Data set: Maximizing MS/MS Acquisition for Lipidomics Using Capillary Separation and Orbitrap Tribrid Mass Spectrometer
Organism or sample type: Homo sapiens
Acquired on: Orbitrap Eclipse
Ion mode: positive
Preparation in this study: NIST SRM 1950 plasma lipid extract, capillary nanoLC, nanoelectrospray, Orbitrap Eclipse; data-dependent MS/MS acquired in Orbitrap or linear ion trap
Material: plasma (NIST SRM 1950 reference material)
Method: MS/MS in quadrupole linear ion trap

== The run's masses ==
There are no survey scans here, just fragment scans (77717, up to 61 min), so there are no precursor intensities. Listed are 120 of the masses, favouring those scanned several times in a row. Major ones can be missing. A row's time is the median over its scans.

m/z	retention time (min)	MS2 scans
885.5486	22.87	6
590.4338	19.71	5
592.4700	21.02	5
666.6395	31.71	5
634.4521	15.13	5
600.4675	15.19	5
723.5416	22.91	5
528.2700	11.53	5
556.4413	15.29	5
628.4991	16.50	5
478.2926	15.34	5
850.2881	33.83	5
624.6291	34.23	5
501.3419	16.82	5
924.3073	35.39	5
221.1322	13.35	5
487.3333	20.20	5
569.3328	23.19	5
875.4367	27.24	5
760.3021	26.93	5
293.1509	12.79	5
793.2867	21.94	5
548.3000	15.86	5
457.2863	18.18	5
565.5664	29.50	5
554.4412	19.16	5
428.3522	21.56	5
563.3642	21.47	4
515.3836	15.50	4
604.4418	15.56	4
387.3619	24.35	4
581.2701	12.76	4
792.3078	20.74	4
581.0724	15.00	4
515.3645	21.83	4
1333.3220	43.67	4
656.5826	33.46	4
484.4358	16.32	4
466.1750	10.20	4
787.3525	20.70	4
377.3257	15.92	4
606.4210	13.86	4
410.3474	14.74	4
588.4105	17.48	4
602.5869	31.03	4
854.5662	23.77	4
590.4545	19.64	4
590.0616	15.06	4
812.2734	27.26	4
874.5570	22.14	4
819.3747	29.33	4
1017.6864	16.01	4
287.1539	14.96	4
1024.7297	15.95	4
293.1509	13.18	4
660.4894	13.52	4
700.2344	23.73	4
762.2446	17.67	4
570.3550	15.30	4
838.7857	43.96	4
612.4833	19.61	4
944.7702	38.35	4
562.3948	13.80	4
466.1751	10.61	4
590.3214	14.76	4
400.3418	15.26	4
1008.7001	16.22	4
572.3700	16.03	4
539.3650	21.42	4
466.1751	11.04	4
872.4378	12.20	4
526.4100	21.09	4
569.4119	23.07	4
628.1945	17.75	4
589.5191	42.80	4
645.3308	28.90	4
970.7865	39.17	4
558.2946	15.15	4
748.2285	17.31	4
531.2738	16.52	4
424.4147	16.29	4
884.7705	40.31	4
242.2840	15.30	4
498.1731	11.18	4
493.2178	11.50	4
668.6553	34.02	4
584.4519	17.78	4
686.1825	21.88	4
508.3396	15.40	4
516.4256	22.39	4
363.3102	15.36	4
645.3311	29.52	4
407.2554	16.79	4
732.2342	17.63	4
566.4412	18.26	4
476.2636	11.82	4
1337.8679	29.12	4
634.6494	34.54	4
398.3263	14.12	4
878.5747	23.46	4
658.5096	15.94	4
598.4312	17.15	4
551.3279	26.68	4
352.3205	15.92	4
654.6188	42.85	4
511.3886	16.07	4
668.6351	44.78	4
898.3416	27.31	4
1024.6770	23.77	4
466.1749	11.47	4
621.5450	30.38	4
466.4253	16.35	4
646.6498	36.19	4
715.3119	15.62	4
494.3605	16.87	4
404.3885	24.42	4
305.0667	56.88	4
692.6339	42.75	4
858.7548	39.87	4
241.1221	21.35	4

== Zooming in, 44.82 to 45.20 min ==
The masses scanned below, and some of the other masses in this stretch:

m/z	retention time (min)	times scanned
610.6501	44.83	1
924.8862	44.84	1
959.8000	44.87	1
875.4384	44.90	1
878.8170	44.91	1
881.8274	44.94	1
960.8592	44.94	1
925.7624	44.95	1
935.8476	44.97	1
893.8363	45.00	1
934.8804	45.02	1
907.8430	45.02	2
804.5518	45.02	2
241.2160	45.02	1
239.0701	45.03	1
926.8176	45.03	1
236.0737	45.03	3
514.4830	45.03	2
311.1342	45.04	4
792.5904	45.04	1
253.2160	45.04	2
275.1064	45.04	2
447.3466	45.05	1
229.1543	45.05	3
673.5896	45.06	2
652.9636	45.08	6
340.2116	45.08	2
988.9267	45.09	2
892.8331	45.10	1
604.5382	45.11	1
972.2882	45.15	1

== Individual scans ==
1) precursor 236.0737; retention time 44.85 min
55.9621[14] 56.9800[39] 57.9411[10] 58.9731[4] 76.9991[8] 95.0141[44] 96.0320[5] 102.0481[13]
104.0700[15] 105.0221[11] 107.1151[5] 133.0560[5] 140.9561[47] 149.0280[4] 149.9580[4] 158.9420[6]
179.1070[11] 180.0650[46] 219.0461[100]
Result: Neutral losses: NH3 to 219.0461. No formula scored well. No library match.

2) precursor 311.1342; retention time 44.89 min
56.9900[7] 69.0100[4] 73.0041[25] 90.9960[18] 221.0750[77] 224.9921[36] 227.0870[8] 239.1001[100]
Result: Likely siloxane background ion. This scan alone may not settle the call. Confidence 0.93.

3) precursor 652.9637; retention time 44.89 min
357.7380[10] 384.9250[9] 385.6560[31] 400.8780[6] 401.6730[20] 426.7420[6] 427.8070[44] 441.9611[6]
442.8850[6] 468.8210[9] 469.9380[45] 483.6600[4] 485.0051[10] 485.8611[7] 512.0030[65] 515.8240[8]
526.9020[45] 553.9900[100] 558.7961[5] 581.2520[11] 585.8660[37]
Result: Likely inorganic or metal-containing ion. Confidence 0.65.

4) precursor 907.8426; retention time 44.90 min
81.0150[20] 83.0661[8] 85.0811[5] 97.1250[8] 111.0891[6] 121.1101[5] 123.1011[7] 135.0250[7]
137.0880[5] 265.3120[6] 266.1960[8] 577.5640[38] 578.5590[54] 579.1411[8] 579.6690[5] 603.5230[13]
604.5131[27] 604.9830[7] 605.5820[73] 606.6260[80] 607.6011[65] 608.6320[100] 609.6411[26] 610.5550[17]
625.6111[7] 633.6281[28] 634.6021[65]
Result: Tentative composition C56H111N2O6+. Another ion of the same compound would help confirm this.

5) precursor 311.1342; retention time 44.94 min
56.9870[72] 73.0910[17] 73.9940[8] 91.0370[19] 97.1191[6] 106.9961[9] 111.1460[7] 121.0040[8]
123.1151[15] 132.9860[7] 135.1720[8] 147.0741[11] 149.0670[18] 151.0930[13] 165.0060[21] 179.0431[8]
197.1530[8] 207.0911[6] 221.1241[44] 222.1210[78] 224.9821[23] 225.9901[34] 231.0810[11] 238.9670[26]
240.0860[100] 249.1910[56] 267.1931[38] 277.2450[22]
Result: Likely siloxane background ion. This scan alone may not settle the call. Confidence 0.93.

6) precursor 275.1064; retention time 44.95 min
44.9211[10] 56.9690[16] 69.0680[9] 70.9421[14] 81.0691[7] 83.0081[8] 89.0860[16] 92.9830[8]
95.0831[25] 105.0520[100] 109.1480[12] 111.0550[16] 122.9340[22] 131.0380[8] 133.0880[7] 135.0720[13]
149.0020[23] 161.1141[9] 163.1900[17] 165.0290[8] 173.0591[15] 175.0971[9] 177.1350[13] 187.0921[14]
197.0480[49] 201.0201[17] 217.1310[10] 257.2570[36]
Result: No formula scored well. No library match.

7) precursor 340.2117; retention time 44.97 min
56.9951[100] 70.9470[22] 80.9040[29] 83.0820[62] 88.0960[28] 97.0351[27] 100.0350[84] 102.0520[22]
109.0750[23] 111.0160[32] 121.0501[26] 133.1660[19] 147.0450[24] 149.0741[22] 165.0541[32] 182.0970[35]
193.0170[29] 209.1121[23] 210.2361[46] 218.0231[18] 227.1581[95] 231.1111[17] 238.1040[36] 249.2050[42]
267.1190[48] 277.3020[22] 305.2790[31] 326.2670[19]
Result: Tentative composition C18H30NO5+.

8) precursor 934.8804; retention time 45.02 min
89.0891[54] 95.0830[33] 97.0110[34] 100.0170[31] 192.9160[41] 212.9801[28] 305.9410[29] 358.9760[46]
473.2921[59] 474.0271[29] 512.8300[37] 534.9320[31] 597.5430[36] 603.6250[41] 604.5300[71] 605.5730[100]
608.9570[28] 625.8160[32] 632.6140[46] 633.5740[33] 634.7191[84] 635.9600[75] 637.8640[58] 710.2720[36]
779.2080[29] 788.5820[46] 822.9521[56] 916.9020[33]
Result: Composition C59H116NO6+; not identified further. Some main peaks are unassigned, so the spectrum may be mixed.

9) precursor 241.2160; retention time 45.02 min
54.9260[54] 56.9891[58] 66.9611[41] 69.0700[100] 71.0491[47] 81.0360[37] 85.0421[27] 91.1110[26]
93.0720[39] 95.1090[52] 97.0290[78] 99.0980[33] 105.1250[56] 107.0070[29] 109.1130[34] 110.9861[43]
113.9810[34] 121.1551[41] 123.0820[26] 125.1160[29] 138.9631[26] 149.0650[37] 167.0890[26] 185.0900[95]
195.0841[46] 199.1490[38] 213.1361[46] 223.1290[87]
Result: Tentative composition C15H29O2+. Some main peaks are unassigned, so the spectrum may be mixed.

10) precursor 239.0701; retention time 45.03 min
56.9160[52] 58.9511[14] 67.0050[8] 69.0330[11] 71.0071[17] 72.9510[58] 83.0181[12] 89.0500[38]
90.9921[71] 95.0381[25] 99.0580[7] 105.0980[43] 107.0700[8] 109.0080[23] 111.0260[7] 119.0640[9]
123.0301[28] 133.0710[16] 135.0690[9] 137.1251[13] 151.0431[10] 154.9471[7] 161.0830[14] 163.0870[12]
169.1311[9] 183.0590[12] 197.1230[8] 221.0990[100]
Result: No formula scored well. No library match.

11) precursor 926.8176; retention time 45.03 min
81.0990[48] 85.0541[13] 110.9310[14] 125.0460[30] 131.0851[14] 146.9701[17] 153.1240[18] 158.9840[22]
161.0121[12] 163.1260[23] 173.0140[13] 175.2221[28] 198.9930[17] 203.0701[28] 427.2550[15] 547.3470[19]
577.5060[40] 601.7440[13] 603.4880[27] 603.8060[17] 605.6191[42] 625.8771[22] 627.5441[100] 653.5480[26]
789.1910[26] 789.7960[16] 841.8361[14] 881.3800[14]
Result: Composition C59H108NO6+; not identified further.

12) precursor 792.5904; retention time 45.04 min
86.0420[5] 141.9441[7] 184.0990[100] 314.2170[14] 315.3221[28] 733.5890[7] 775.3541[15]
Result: Tentative composition C46H83NO7P+. This scan alone may not settle the call. Some main peaks are unassigned, so the spectrum may be mixed.

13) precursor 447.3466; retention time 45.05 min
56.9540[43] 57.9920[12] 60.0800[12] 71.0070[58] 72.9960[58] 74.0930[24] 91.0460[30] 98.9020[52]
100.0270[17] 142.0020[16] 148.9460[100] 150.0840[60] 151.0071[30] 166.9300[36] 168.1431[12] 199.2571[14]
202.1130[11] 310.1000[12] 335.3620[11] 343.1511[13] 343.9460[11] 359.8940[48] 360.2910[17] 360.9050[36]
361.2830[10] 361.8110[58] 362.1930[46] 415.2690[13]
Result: Tentative composition C28H47O4+. Some main peaks are unassigned, so the spectrum may be mixed.

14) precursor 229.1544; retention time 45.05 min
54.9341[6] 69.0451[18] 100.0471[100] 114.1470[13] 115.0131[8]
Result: Tentative composition C11H21N2O3+. This scan alone may not settle the call. Some main peaks are unassigned, so the spectrum may be mixed.

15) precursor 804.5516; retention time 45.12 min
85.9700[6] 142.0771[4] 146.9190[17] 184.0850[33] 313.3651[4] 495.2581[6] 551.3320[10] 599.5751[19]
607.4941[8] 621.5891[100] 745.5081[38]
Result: Tentative composition C44H80NNaO8P+.

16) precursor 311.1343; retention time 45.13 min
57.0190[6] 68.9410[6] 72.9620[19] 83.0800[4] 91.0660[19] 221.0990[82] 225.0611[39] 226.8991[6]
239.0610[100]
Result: Likely siloxane background ion. This scan alone may not settle the call. Confidence 0.93.

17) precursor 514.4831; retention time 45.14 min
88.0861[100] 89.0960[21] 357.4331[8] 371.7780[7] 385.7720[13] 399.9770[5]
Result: Tentative composition C31H64NO4+. Some main peaks are unassigned, so the spectrum may be mixed.

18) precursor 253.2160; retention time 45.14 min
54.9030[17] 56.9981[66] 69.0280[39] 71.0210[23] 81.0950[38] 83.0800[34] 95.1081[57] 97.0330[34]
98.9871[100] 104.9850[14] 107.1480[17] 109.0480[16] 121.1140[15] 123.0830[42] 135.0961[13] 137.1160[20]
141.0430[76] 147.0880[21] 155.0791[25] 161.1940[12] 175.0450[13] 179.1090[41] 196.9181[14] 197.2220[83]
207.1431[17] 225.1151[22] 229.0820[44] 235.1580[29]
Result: No formula scored well. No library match.

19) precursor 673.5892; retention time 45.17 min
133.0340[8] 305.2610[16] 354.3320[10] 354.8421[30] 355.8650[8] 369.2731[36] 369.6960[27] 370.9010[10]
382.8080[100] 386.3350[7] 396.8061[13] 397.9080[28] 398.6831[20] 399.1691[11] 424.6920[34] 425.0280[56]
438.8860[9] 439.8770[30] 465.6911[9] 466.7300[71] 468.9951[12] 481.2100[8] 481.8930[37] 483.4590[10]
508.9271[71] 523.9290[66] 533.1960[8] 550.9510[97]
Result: Likely inorganic or metal-containing ion. Confidence 0.65.

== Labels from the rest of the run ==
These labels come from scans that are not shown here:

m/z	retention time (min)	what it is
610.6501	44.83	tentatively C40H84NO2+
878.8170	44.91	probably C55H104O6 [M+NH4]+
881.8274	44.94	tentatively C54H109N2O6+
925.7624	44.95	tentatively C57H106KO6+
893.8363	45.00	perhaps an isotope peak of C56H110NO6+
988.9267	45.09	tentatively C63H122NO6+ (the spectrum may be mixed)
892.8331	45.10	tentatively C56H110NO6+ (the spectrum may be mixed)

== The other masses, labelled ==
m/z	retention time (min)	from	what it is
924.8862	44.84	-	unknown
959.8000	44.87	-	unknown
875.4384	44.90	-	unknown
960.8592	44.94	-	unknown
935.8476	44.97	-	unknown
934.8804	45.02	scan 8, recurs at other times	probably C59H116NO6+ (the spectrum may be mixed) (perhaps background, or a peak's tail)
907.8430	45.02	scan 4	tentatively C56H111N2O6+
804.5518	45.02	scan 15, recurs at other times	tentatively C44H80NNaO8P+ (perhaps background, or a peak's tail)
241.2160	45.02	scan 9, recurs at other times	tentatively C15H29O2+ (the spectrum may be mixed) (perhaps background, or a peak's tail)
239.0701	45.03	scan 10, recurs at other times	unknown (perhaps background, or a peak's tail)
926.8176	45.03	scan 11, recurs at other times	probably C59H108NO6+ (perhaps background, or a peak's tail)
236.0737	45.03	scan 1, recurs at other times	unknown (perhaps background, or a peak's tail)
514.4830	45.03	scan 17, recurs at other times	tentatively C31H64NO4+ (the spectrum may be mixed) (perhaps background, or a peak's tail)
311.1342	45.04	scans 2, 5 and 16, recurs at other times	probably a siloxane background ion (perhaps background, or a peak's tail)
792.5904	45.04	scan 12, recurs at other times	tentatively C46H83NO7P+ (the spectrum may be mixed) (perhaps background, or a peak's tail)
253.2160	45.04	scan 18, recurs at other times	unknown (perhaps background, or a peak's tail)
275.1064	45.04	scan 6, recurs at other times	unknown (perhaps background, or a peak's tail)
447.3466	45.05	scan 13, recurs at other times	tentatively C28H47O4+ (the spectrum may be mixed) (perhaps background, or a peak's tail)
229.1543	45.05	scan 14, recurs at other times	tentatively C11H21N2O3+ (the spectrum may be mixed) (perhaps background, or a peak's tail)
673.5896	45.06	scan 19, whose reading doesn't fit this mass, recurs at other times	unknown (perhaps background, or a peak's tail)
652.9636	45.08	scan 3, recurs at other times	probably an inorganic or metal-containing ion (perhaps background, or a peak's tail)
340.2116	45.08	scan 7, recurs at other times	tentatively C18H30NO5+ (perhaps background, or a peak's tail)
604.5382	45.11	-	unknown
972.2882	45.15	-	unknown